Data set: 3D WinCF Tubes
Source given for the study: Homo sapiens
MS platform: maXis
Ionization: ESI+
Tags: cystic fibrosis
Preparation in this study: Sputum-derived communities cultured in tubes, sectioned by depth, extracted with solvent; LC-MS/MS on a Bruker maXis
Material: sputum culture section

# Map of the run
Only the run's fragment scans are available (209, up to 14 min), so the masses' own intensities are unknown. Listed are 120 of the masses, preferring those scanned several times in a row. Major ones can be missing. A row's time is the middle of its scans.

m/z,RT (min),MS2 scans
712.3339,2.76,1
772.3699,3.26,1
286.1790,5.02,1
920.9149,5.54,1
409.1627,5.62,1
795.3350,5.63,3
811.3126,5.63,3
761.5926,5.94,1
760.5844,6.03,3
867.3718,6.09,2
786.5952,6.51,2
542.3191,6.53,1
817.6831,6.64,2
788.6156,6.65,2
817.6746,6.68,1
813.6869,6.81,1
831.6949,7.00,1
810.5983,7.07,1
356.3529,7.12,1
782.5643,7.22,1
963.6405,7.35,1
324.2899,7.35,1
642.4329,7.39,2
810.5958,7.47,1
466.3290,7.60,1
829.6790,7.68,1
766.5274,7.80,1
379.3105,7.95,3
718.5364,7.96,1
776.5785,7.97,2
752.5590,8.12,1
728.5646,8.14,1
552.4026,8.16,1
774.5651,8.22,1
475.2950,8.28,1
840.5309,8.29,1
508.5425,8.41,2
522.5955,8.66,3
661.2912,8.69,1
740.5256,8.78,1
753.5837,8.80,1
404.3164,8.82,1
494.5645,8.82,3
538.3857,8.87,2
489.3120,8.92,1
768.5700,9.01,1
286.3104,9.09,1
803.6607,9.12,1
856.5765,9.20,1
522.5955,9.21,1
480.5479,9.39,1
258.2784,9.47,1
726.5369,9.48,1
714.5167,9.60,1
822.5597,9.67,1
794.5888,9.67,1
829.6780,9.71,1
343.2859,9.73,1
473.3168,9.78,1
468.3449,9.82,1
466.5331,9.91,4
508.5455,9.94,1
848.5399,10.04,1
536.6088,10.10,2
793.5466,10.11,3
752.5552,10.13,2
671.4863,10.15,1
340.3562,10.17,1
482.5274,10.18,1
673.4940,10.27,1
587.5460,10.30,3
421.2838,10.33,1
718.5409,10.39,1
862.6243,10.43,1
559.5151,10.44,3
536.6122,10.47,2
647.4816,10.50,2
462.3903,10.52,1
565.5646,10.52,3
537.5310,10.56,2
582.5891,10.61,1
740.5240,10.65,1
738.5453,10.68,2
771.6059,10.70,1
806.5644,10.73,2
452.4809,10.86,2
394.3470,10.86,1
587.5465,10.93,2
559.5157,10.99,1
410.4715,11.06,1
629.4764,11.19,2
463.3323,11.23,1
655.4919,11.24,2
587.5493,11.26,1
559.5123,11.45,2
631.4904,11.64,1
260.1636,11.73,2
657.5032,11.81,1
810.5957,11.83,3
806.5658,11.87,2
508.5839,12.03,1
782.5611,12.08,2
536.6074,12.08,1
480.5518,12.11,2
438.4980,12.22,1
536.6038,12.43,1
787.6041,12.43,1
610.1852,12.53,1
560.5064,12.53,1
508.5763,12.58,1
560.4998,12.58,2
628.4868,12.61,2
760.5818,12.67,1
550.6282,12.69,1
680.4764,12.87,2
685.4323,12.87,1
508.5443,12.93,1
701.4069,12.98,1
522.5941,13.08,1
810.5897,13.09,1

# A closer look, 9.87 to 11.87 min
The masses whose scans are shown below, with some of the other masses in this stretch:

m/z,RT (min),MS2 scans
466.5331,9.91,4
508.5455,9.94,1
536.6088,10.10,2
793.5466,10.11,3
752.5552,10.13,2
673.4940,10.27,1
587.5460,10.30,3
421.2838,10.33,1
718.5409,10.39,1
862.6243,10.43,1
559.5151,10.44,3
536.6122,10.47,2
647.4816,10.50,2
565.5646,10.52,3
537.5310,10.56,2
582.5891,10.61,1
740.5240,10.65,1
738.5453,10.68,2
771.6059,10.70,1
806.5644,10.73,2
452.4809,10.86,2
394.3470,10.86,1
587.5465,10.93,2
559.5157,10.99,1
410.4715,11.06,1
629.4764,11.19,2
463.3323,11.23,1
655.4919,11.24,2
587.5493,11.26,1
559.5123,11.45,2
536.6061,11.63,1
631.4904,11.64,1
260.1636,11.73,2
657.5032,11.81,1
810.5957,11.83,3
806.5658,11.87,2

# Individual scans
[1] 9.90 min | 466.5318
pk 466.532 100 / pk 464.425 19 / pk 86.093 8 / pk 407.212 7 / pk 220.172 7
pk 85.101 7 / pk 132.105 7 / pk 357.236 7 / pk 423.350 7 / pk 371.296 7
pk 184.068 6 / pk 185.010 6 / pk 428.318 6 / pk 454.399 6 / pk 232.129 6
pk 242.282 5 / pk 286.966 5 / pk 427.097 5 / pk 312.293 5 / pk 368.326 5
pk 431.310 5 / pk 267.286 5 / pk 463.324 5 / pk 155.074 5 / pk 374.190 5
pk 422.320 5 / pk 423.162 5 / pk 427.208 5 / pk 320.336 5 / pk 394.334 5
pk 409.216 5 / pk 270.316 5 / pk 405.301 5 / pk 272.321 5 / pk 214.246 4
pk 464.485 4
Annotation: Best ion formula, uncertain: C32H68N+. A better scan would help confirm this.

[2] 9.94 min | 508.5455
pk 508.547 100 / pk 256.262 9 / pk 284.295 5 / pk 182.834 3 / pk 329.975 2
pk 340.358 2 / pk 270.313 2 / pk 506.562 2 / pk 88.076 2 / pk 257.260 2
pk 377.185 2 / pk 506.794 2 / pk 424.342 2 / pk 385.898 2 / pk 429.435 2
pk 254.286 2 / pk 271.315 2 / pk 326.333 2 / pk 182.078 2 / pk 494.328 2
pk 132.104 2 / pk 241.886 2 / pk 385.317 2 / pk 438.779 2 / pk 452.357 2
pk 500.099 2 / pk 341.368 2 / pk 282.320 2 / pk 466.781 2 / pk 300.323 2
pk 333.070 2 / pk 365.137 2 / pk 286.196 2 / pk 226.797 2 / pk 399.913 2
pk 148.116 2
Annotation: Best ion formula, uncertain: C34H70NO+. A better scan would help confirm this.

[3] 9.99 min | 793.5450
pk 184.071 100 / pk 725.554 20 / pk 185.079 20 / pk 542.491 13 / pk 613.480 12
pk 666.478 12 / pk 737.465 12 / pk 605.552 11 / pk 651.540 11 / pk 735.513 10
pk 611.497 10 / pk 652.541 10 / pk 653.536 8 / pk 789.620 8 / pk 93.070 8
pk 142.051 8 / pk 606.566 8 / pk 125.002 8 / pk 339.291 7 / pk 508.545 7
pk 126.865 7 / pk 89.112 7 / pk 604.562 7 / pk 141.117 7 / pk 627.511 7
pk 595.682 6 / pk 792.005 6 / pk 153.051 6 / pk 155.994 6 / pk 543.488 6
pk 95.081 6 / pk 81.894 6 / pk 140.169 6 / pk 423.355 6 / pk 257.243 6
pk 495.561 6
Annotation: Best ion formula, uncertain: C44H78N2O8P+. Estimated probability 0.58.
Peak formulas, by exact mass:
  93.070 C7H9+
  153.051 C3H9N2O5+
  185.079 C9H13O4+
  495.561 C33H71N2+
  508.545 C34H70NO+
  542.491 C36H64NO2+
  604.562 C39H74NO3+
  652.541 C39H75NO4P+

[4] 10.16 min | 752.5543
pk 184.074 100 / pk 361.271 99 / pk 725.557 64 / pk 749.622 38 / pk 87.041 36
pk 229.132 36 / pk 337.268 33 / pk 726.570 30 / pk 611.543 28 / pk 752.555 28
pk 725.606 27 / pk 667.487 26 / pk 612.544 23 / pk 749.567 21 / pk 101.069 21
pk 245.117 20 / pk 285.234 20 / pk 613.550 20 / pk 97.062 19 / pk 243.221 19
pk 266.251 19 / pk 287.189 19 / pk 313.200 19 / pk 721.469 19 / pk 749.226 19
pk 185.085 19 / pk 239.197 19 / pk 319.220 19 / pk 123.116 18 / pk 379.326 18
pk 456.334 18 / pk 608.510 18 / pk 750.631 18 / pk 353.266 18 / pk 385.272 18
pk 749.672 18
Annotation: Best ion formula, uncertain: C43H79NO7P+. A better scan would help confirm this. Estimated probability 0.72.
Peak formulas, by exact mass:
  123.116 C9H15+
  245.117 C15H17O3+
  353.266 C21H37O4+
  361.271 C23H37O3+
  608.510 C37H71NO3P+
  611.543 C41H71O3+
  612.544 C37H75NO3P+
  667.487 C42H68O4P+
  752.555 precursor

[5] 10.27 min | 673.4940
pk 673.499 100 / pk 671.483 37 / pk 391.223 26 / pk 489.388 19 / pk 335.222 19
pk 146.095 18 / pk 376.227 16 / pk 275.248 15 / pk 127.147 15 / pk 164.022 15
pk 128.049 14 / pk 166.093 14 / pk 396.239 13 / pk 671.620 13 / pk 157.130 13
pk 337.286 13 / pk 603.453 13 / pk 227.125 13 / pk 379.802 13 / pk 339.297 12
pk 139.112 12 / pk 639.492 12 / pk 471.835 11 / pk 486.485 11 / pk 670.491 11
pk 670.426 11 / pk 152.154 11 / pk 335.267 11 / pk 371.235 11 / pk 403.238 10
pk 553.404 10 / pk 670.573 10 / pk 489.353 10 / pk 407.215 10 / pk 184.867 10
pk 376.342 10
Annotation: Low-mass fragments fit 128.049 C9H6N+, 127.147 C9H19+.

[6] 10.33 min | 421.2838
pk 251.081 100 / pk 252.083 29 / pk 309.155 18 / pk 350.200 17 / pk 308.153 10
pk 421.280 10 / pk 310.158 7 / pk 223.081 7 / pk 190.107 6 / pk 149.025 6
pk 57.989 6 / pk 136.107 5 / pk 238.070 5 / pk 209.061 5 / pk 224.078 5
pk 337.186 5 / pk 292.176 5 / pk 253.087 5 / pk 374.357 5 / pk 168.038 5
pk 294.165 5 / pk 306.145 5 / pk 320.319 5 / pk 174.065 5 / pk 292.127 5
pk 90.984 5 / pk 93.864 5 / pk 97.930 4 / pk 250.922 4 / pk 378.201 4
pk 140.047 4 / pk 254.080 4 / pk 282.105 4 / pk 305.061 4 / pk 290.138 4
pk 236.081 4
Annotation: C27H37N2O2+; most likely C27H36N2O2 as [M+H]+. No structure assigned. Estimated probability 0.75.
Chance of each structure for C27H36N2O2 [M+H]+:
  1-(2-ethylhexylamino)-4-(pentylamino)anthracene-9,10-dione, CCCCCNc1ccc(NCC(CC)CCCC)c2c1C(=O)c1ccccc1C2=O, p=38%
  CCCCC(CC)CNc1ccc(NCCC(C)C)c2c1C(=O)c1ccccc1C2=O, p=16%
  other, p=46%
Peak formulas, by exact mass:
  251.081 C15H11N2O2+
  421.280 precursor

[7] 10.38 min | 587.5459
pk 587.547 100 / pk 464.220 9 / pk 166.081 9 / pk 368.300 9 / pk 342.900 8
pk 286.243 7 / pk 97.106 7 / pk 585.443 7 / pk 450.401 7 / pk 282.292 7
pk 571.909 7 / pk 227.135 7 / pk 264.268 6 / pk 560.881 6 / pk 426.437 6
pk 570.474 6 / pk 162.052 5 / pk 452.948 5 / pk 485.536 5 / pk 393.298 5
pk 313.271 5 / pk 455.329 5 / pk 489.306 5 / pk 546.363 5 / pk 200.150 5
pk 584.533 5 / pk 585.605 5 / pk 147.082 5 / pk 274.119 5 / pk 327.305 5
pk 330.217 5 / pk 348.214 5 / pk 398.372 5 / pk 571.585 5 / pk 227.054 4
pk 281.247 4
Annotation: Best ion formula, uncertain: C36H72N2NaO2+. Another ion of the same compound would help confirm this.

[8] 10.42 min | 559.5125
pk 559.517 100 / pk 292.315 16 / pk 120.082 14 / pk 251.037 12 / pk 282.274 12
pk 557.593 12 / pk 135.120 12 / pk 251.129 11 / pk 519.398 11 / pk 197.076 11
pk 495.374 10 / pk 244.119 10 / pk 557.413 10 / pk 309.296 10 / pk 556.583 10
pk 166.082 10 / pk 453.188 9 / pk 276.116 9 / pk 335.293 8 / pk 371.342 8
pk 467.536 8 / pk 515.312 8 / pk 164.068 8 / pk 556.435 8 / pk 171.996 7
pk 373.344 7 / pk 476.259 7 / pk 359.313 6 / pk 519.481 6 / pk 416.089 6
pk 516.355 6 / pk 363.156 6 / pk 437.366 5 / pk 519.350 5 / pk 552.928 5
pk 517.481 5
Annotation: Best ion formula, uncertain: C34H68N2NaO2+. Another ion of the same compound would help confirm this.

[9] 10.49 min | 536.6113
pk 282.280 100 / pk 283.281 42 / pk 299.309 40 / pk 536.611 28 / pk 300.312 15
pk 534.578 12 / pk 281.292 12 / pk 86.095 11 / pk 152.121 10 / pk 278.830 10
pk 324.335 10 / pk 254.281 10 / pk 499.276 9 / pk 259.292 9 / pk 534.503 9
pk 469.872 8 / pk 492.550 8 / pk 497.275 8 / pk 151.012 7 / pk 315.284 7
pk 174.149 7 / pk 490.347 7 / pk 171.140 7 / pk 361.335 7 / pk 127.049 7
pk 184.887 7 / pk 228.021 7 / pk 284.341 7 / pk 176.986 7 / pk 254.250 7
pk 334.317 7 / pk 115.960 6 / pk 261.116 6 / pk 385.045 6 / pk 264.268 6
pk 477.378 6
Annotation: Low-mass fragments fit 174.149 C9H20NO2+, 86.095 C5H12N+.

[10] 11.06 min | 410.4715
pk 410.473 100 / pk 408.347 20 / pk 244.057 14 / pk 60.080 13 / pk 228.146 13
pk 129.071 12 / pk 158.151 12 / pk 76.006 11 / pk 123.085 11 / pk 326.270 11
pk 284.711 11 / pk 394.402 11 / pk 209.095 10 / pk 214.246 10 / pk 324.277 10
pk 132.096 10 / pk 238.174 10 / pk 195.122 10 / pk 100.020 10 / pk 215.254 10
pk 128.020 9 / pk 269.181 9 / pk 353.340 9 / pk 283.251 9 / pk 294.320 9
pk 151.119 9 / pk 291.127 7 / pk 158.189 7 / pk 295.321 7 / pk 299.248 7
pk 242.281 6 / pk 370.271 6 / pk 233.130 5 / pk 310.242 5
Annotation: Best ion formula, uncertain: C28H60N+. A better scan would help confirm this.

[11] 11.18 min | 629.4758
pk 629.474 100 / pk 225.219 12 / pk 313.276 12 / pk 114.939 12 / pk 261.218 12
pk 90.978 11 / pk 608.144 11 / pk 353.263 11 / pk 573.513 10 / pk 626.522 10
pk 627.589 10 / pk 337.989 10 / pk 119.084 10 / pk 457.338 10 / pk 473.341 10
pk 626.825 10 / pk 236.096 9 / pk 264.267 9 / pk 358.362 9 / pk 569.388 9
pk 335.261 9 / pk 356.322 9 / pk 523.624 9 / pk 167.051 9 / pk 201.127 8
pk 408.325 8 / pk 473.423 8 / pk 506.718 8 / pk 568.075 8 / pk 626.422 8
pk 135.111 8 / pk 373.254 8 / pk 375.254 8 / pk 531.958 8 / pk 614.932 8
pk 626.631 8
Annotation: Best ion formula, uncertain: C37H66NaO6+. Another ion of the same compound would help confirm this.

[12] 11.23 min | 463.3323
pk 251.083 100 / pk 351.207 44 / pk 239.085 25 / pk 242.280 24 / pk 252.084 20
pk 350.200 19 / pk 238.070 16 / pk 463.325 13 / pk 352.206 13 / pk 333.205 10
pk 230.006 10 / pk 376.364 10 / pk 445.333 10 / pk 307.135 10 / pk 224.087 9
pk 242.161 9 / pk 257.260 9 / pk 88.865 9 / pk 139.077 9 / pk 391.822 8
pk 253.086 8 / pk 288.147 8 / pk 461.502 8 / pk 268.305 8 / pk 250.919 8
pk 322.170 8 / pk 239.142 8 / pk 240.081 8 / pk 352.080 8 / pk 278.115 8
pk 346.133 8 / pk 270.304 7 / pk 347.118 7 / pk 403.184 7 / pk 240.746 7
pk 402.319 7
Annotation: Best ion formula, uncertain: C30H43N2O2+. Estimated probability 0.60.
Chance of each structure for C30H42N2O2 [M+H]+:
  1,4-bis(2-ethylhexylamino)anthracene-9,10-dione, CCCCC(CC)CNc1ccc(NCC(CC)CCCC)c2c1C(=O)c1ccccc1C2=O, p=4%
  1-(2-ethylhexylamino)-4-(octylamino)anthracene-9,10-dione, CCCCCCCCNc1ccc(NCC(CC)CCCC)c2c1C(=O)c1ccccc1C2=O, p=4%
  1,4-bis(octylamino)anthracene-9,10-dione, CCCCCCCCNc1ccc(NCCCCCCCC)c2c1C(=O)c1ccccc1C2=O, p=4%
  1,5-bis(octylamino)anthracene-9,10-dione, CCCCCCCCNc1cccc2c1C(=O)c1cccc(NCCCCCCCC)c1C2=O, p=3%
  other, p=85%
Peak formulas, by exact mass:
  239.085 C19H11+
  239.142 C17H19O+
  240.081 C18H10N+
  257.260 C15H33N2O+
  278.115 C18H16NO2+
  351.207 C22H27N2O2+
  463.325 precursor

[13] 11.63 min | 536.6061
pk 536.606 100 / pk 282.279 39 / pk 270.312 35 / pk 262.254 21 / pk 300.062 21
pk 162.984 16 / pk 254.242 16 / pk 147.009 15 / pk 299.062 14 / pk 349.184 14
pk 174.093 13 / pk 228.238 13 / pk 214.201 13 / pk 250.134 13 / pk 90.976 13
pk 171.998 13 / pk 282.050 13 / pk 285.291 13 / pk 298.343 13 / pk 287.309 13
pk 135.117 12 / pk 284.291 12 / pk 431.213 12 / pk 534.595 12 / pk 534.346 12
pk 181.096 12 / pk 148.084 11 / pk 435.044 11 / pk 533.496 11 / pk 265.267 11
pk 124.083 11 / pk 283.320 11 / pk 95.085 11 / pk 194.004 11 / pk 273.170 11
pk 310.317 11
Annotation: Low-mass fragments fit 135.117 C10H15+, 95.085 C7H11+.

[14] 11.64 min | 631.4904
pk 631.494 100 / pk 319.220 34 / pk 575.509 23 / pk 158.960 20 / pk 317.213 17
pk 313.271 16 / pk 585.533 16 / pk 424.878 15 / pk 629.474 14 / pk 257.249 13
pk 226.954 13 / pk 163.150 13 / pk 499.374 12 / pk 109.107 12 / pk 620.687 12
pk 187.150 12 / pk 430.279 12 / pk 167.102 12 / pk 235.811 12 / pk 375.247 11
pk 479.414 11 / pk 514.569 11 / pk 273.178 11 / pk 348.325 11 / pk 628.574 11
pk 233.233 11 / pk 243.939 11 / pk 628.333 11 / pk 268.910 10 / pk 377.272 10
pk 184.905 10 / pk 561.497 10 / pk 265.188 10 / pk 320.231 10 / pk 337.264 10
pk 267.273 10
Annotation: Best ion formula, uncertain: C39H67O6+. A better scan would help confirm this. Some main peaks are unassigned, so the spectrum may be mixed.

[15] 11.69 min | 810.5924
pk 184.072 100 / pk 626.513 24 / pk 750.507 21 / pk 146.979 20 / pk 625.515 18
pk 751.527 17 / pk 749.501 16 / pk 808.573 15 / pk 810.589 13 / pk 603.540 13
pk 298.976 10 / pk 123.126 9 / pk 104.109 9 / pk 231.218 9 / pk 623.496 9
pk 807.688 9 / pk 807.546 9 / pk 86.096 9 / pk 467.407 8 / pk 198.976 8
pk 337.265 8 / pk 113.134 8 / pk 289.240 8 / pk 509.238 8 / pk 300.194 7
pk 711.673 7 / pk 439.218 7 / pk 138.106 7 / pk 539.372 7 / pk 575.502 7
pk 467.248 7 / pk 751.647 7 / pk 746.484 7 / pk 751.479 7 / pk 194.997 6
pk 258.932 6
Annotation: C46H85NO8P+; most likely C46H84NO8P as [M+H]+. No structure assigned. Estimated probability 0.83. Class: Glycerophospholipids. A better scan would help confirm this.
Peak formulas, by exact mass:
  86.096 C5H12N+
  467.407 C29H55O4+
  575.502 C37H67O4+
  623.496 C34H72O7P+
  751.527 C43H76O8P+
  810.589 precursor

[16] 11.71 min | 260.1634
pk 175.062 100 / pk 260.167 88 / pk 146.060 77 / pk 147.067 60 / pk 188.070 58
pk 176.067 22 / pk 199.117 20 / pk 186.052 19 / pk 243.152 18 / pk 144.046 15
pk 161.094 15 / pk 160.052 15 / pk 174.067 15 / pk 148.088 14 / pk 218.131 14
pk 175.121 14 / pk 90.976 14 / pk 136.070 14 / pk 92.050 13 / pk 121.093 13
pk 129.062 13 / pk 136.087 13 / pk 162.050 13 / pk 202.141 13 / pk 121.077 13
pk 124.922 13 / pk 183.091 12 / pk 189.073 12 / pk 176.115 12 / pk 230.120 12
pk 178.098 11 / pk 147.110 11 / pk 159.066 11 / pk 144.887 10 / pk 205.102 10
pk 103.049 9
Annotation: Formula candidates: C16H22NO2+ 0.62. The first would be C16H21NO2 as [M+H]+. If C16H22NO2+: assigned ions: 188.070 C11H10NO2+, 146.060 C9H8NO+, 92.050 C6H6N+. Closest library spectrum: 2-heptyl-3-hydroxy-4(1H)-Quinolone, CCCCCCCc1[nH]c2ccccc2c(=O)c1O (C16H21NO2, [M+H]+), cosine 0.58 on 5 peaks; too weak to name it.

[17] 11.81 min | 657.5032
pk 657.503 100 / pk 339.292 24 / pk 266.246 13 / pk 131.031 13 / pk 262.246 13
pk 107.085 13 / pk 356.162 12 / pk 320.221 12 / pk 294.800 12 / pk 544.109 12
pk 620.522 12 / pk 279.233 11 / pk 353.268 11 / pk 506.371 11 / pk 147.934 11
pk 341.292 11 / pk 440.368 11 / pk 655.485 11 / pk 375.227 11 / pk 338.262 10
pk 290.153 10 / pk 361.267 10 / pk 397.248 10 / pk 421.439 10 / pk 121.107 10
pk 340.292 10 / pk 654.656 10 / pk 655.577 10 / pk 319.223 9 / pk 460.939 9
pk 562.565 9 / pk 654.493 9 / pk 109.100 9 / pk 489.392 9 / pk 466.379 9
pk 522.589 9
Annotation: Best ion formula, uncertain: C39H70NaO6+. Another ion of the same compound would help confirm this.

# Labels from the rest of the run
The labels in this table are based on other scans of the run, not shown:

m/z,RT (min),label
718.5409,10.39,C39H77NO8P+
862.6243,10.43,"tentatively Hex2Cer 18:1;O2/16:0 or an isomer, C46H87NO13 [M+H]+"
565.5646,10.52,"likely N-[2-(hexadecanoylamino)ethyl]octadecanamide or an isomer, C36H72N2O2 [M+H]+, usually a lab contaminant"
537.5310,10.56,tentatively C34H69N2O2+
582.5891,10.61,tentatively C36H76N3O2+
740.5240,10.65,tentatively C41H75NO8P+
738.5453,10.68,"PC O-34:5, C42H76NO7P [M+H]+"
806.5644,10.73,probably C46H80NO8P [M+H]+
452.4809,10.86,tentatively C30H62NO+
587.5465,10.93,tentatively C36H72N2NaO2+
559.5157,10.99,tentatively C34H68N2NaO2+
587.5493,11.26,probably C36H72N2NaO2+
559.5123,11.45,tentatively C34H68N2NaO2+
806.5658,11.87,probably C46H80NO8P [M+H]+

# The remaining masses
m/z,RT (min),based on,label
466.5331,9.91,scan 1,tentatively C32H68N+
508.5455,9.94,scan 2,tentatively C34H70NO+
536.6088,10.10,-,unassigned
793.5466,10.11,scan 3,tentatively C44H78N2O8P+
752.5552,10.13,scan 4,tentatively C43H79NO7P+
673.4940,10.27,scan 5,unassigned
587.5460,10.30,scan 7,tentatively C36H72N2NaO2+
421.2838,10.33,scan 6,probably C27H36N2O2 [M+H]+
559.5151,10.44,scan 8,tentatively C34H68N2NaO2+
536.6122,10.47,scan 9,unassigned
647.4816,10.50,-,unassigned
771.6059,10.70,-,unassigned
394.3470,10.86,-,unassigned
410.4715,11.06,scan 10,tentatively C28H60N+
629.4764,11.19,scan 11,tentatively C37H66NaO6+
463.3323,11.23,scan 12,tentatively C30H43N2O2+
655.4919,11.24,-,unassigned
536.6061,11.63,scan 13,unassigned
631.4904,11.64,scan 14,tentatively C39H67O6+ (the spectrum may be mixed)
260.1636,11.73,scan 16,unassigned
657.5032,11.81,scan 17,tentatively C39H70NaO6+
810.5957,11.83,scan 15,probably C46H84NO8P [M+H]+